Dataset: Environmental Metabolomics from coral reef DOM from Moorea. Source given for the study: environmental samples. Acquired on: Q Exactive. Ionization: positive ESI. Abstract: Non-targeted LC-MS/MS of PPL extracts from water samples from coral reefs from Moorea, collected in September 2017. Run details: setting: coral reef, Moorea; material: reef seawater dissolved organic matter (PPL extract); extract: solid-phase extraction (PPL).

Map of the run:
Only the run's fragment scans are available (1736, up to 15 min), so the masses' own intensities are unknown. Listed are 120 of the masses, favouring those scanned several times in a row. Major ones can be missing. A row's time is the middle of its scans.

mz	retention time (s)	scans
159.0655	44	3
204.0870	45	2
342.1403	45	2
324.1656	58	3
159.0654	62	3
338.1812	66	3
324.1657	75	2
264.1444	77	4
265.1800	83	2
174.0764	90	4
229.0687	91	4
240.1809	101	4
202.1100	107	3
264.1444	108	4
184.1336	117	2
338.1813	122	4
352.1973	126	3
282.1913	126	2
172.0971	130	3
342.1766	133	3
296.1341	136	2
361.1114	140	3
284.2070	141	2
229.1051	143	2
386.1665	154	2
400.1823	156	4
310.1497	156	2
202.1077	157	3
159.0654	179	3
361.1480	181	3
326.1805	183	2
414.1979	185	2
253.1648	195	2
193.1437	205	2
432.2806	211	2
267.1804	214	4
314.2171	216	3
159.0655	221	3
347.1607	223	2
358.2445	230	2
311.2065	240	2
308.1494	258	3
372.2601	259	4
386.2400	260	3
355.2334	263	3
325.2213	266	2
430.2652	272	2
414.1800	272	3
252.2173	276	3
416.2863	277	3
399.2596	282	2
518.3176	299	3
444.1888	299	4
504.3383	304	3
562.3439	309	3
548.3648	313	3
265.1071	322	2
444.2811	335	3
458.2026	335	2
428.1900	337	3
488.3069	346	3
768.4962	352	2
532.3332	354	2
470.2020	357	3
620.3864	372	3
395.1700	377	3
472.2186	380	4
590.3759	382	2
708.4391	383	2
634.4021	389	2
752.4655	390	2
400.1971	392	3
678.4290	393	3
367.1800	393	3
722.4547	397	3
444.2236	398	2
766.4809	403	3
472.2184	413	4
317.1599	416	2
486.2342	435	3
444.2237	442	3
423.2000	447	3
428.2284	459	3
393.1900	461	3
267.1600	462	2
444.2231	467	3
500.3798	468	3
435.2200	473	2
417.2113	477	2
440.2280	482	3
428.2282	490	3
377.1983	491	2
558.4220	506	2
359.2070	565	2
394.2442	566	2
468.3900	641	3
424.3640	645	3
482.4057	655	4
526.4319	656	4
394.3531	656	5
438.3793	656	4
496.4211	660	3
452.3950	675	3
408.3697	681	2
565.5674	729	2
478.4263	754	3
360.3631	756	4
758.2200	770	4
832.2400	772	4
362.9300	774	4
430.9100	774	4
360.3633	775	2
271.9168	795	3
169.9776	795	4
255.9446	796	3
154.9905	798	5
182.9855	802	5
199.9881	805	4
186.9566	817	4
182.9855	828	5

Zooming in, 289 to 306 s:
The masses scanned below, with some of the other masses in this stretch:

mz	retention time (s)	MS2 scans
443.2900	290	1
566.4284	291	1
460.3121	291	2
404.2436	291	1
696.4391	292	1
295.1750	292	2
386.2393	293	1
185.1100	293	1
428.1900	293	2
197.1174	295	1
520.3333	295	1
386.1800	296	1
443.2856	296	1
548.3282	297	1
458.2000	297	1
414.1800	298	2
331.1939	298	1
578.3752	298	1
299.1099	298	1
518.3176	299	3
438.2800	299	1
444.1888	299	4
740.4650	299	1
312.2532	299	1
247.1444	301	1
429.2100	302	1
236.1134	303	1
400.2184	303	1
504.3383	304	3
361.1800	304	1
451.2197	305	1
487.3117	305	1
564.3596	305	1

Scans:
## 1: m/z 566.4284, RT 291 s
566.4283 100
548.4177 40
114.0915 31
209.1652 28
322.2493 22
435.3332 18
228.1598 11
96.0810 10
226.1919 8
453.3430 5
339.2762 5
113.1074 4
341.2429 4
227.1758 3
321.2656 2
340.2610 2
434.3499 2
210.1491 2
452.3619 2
Tentatively O=C1CCCCCNC(=O)CCCCCNC(=O)CCCCCNC(=O)CCCCCNC(=O)CCCCCN1 (C30H55N5O5, [M+H]+).
Structure candidates for C30H55N5O5 [M+H]+, most likely first: O=C1CCCCCNC(=O)CCCCCNC(=O)CCCCCNC(=O)CCCCCNC(=O)CCCCCN1: 0.58; something else: 0.42
Annotated peaks: 566.4283: C30H56N5O5+ (precursor); 548.4177: C30H54N5O4+; 453.3430: C24H45N4O4+; 435.3332: C24H43N4O3+; 434.3499: C24H44N5O2+; 341.2429: C18H33N2O4+; 339.2762: C18H35N4O2+; 322.2493: C18H32N3O2+; 321.2656: C18H33N4O+; 228.1598: C12H22NO3+; 227.1758: C12H23N2O2+; 226.1919: C12H24N3O+; 210.1491: C12H20NO2+; 209.1652: C12H21N2O+; 114.0915: C6H12NO+; 113.1074: C6H13N2+; 96.0810: C6H10N+

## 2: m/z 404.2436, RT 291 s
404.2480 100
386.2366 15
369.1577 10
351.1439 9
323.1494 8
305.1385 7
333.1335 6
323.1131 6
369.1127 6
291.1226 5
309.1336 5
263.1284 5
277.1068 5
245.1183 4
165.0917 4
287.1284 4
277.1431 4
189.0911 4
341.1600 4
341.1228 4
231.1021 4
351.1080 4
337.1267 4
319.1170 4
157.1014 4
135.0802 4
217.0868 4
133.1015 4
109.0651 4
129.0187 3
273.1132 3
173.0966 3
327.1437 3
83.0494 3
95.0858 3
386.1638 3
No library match. No confident formula. Fragments with one fitting formula: 165.0917 C10H13O2+, 157.1014 C12H13+, 133.1015 C10H13+, 129.0187 C5H5O4+, 109.0651 C7H9O+, 95.0858 C7H11+, 83.0494 C5H7O+.

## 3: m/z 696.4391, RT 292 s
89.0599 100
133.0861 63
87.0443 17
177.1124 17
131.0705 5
Likely HO-PEG15-OH, OCCOCCOCCOCCOCCOCCOCCOCCOCCOCCOCCOCCOCCOCCOCCO (C30H62O16, [M+NH4]+). Class: Organooxygen compounds.
Structure candidates for C30H62O16 [M+NH4]+, most likely first: HO-PEG15-OH, OCCOCCOCCOCCOCCOCCOCCOCCOCCOCCOCCOCCOCCOCCOCCO: 0.89; something else: 0.11
Annotated peaks: 177.1124: C8H17O4+ from *CCOCCOCCOCCO; 133.0861: C6H13O3+ from *CCOCCOCCO; 131.0705: C6H11O3+; 89.0599: C4H9O2+ from *CCOCCO; 87.0443: C4H7O2+

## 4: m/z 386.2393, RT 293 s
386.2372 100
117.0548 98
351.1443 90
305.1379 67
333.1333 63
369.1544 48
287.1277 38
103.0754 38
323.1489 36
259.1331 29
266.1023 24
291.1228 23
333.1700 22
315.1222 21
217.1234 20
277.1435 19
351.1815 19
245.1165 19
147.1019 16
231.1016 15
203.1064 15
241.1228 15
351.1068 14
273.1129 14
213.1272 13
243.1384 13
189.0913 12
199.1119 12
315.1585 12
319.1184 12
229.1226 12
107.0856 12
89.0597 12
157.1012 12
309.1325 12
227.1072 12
Composition C16H36NO9+; not identified further. This scan alone may not settle the call. Some main peaks are unassigned, so the spectrum may be mixed.

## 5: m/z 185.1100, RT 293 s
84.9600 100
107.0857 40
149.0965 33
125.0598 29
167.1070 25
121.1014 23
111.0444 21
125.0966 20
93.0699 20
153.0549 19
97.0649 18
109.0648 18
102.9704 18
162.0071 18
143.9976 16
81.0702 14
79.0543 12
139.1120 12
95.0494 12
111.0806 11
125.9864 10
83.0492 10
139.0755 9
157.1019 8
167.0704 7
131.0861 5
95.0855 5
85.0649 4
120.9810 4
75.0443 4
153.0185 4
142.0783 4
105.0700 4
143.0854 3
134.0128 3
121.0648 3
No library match. No confident formula. Fragments with one fitting formula: 157.1019 C12H13+, 121.1014 C9H13+, 107.0857 C8H11+, 93.0699 C7H9+, 81.0702 C6H9+, 79.0543 C6H7+.

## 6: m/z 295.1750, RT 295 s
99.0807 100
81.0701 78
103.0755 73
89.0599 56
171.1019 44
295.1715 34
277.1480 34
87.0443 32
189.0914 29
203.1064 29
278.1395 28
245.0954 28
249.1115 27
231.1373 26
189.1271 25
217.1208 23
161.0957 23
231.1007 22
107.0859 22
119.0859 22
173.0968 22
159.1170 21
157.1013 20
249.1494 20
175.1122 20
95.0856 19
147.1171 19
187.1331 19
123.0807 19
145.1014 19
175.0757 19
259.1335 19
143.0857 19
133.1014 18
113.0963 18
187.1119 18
Likely formula C13H26O7 ([M+H]+, ion C13H27O7+). This scan alone may not settle the call.
Annotated peaks: 187.1331: C10H19O3+; 175.1122: C12H15O+; 161.0957: C11H13O+; 159.1170: C12H15+; 157.1013: C12H13+; 147.1171: C11H15+; 145.1014: C11H13+; 143.0857: C11H11+; 133.1014: C10H13+; 123.0807: C8H11O+; 119.0859: C9H11+; 113.0963: C7H13O+; 107.0859: C8H11+; 103.0755: C5H11O2+; 99.0807: C6H11O+; 95.0856: C7H11+; 89.0599: C4H9O2+; 87.0443: C4H7O2+; 81.0701: C6H9+

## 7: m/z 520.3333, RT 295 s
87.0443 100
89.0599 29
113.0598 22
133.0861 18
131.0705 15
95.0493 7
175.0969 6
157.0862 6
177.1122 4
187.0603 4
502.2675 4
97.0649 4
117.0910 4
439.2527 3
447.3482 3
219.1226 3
Likely undecaethylene glycol, OCCOCCOCCOCCOCCOCCOCCOCCOCCOCCOCCO (C22H46O12, [M+NH4]+).
Structure candidates for C22H46O12 [M+NH4]+, most likely first: undecaethylene glycol, OCCOCCOCCOCCOCCOCCOCCOCCOCCOCCOCCO: 0.71; something else: 0.29
Annotated peaks: 187.0603: C8H11O5+; 177.1122: C8H17O4+ from *CCOCCOCCOCCO; 175.0969: C8H15O4+; 157.0862: C8H13O3+; 133.0861: C6H13O3+ from *CCOCCOCCO; 131.0705: C6H11O3+; 113.0598: C6H9O2+; 95.0493: C6H7O+; 89.0599: C4H9O2+ from *CCOCCO; 87.0443: C4H7O2+

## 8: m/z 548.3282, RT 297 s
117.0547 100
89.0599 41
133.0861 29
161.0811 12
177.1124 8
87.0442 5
Likely COC(=O)COCCOCCOCCOCCOCCOCCOCCOCCOCCOCCO (C23H46O13, [M+NH4]+). Class: Carboxylic acids and derivatives.
Structure candidates for C23H46O13 [M+NH4]+, most likely first: COC(=O)COCCOCCOCCOCCOCCOCCOCCOCCOCCOCCO: 0.73; O=C(O)CCOCCOCCOCCOCCOCCOCCOCCOCCOCCOCCO: 0.04; something else: 0.23
Annotated peaks: 177.1124: C8H17O4+ from *CCOCCOCCOCCO; 161.0811: C7H13O4+; 133.0861: C6H13O3+ from *CCOCCOCCO; 117.0547: C5H9O3+; 89.0599: C4H9O2+ from *CCOCCO; 87.0442: C4H7O2+

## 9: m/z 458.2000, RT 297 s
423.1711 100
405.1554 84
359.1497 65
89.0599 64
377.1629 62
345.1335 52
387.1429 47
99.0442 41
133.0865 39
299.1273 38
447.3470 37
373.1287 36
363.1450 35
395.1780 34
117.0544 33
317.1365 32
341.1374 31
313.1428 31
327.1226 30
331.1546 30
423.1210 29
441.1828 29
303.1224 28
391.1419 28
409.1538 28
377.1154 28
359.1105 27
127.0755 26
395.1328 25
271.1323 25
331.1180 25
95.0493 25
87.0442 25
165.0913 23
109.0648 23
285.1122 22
Composition C21H32NO10+; not identified further.
Annotated peaks: 405.1554: C21H25O8+; 395.1328: C19H23O9+; 387.1429: C21H23O7+; 373.1287: C20H21O7+; 363.1450: C19H23O7+; 359.1497: C20H23O6+; 345.1335: C19H21O6+; 341.1374: C20H21O5+; 331.1546: C19H23O5+; 331.1180: C18H19O6+; 327.1226: C19H19O5+; 313.1428: C19H21O4+; 299.1273: C18H19O4+; 165.0913: C10H13O2+; 133.0865: C6H13O3+; 127.0755: C7H11O2+; 117.0544: C5H9O3+; 109.0648: C7H9O+; 99.0442: C5H7O2+; 95.0493: C6H7O+; 89.0599: C4H9O2+; 87.0442: C4H7O2+

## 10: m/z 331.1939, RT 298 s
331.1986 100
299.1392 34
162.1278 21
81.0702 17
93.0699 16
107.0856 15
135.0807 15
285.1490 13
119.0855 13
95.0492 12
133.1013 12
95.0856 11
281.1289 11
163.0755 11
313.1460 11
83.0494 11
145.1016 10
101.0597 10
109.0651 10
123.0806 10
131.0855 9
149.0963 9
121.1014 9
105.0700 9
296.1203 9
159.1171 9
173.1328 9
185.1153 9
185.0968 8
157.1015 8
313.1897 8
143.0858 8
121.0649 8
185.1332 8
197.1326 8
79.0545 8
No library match. No confident formula. Fragments with one fitting formula: 173.1328 C13H17+, 162.1278 C11H16N+, 159.1171 C12H15+, 157.1015 C12H13+, 145.1016 C11H13+, 143.0858 C11H11+, 133.1013 C10H13+, 131.0855 C10H11+, 123.0806 C8H11O+, 121.1014 C9H13+, 121.0649 C8H9O+, 119.0855 C9H11+, 109.0651 C7H9O+, 107.0856 C8H11+, 105.0700 C8H9+, 101.0597 C5H9O2+, 95.0856 C7H11+, 95.0492 C6H7O+, 93.0699 C7H9+, 83.0494 C5H7O+, 81.0702 C6H9+, 79.0545 C6H7+.

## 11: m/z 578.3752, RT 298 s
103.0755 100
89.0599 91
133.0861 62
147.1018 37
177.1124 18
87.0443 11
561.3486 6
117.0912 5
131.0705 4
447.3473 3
Likely COCCOCCOCCOCCOCCOCCOCCOCCOCCOCCOCCOCCO (C25H52O13, [M+NH4]+).
Structure candidates for C25H52O13 [M+NH4]+, most likely first: COCCOCCOCCOCCOCCOCCOCCOCCOCCOCCOCCOCCO: 0.70; something else: 0.30
Annotated peaks: 561.3486: C25H53O13+; 177.1124: C8H17O4+; 147.1018: C7H15O3+ from *CCOCCOCCOC; 133.0861: C6H13O3+; 131.0705: C6H11O3+; 117.0912: C6H13O2+; 103.0755: C5H11O2+ from *CCOCCOC; 89.0599: C4H9O2+; 87.0443: C4H7O2+

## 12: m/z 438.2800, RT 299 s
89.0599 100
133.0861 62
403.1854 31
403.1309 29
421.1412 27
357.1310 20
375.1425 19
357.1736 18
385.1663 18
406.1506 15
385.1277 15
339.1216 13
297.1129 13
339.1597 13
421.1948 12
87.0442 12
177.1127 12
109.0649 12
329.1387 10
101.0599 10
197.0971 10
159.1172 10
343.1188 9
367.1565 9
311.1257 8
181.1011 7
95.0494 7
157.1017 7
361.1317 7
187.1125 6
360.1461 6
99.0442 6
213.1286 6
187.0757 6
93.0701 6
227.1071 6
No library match. No confident formula. Fragments with one fitting formula: 159.1172 C12H15+, 157.1017 C12H13+, 133.0861 C6H13O3+, 109.0649 C7H9O+, 101.0599 C5H9O2+, 99.0442 C5H7O2+, 95.0494 C6H7O+, 93.0701 C7H9+, 89.0599 C4H9O2+, 87.0442 C4H7O2+.

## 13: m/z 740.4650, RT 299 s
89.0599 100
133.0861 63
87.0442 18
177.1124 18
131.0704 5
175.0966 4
Likely HO-PEG16-OH, OCCOCCOCCOCCOCCOCCOCCOCCOCCOCCOCCOCCOCCOCCOCCOCCO (C32H66O17, [M+NH4]+).
Structure candidates for C32H66O17 [M+NH4]+, most likely first: HO-PEG16-OH, OCCOCCOCCOCCOCCOCCOCCOCCOCCOCCOCCOCCOCCOCCOCCOCCO: 0.84; something else: 0.16
Annotated peaks: 177.1124: C8H17O4+ from *CCOCCOCCOCCO; 133.0861: C6H13O3+ from *CCOCCOCCO; 131.0704: C6H11O3+; 89.0599: C4H9O2+ from *CCOCCO; 87.0442: C4H7O2+

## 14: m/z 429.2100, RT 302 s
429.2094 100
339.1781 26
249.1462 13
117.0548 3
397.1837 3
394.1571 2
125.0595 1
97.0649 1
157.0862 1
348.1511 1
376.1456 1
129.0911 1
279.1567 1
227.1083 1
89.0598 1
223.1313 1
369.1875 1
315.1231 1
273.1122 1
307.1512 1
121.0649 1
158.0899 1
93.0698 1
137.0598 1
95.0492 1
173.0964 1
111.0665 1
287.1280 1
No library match. Tentative formulas, best first: C19H34NaO9+, score 0.21. Neutral losses: CH4O to 397.1837, C6H12O6 to 249.1462. Fragments with one fitting formula: 117.0548 C5H9O3+.

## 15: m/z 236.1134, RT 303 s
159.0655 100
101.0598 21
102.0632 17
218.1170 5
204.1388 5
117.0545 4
Likely formula C9H14O6 ([M+NH4]+, ion C9H18NO6+). This scan alone may not settle the call.
Structure candidates for C9H14O6 [M+NH4]+, most likely first: triacetin, CC(=O)OCC(COC(C)=O)OC(C)=O: 0.22; 1,1-diacetyloxypropan-2-yl acetate, CC(=O)OC(C)C(OC(C)=O)OC(C)=O: 0.08; 6-(acetyloxymethoxy)-6-oxohexanoic acid, CC(=O)OCOC(=O)CCCCC(=O)O: 0.08; 3,3-diacetyloxypropyl acetate, CC(=O)OCCC(OC(C)=O)OC(C)=O: 0.05; something else: 0.57
Annotated peaks: 159.0655: C7H11O4+; 101.0598: C5H9O2+

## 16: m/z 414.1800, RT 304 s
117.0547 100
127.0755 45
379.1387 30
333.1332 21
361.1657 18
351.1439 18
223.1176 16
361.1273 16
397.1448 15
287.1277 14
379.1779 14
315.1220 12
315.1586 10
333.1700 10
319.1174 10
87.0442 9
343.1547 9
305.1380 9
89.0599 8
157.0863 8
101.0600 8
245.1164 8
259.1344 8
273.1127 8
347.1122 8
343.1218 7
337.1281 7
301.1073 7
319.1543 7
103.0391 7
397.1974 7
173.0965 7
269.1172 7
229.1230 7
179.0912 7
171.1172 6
Likely metal adduct ion. This scan alone may not settle the call.

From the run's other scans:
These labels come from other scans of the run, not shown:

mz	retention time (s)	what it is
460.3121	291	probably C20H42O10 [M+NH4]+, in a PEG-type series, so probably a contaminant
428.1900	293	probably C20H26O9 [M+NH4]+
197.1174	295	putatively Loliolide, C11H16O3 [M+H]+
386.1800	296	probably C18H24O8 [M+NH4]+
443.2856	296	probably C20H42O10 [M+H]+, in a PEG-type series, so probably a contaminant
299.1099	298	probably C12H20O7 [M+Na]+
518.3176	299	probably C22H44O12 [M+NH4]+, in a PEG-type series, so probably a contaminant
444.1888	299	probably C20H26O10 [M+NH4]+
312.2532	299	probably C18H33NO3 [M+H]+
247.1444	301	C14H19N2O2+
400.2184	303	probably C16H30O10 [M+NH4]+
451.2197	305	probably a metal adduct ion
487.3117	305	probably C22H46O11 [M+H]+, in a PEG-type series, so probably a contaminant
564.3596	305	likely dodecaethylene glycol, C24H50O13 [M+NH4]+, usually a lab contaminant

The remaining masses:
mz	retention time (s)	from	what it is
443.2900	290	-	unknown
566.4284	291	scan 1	tentatively O=C1CCCCCNC(=O)CCCCCNC(=O)CCCCCNC(=O)CCCCCNC(=O)CCCCCN1, C30H55N5O5 [M+H]+, usually a lab contaminant
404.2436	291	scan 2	unknown
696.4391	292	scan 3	likely HO-PEG15-OH, C30H62O16 [M+NH4]+, usually a lab contaminant
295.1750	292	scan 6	probably C13H26O7 [M+H]+
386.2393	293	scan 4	probably C16H36NO9+ (the spectrum may be mixed), in a PEG-type series, so probably a contaminant
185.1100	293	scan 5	unknown
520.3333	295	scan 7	likely undecaethylene glycol, C22H46O12 [M+NH4]+, usually a lab contaminant
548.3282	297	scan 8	likely COC(=O)COCCOCCOCCOCCOCCOCCOCCOCCOCCOCCO, C23H46O13 [M+NH4]+, usually a lab contaminant
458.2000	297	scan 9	C21H32NO10+
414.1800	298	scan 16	probably a metal adduct ion
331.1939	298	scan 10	unknown
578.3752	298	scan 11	likely COCCOCCOCCOCCOCCOCCOCCOCCOCCOCCOCCOCCO, C25H52O13 [M+NH4]+, usually a lab contaminant
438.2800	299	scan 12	unknown
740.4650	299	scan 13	likely HO-PEG16-OH, C32H66O17 [M+NH4]+, usually a lab contaminant
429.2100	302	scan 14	unknown
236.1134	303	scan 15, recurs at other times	probably C9H14O6 [M+NH4]+ (perhaps background, or a peak's tail)
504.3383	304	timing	probably [M+NH4]+ of the molecule that gives 487.3117 (C22H46O11), in a PEG-type series, so probably a contaminant
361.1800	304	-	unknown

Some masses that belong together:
- At 305 s, 2 masses probably come from one molecule, C22H46O11, in a PEG-type series, so probably a contaminant: 487.3117 [M+H]+ and 504.3383 [M+NH4]+.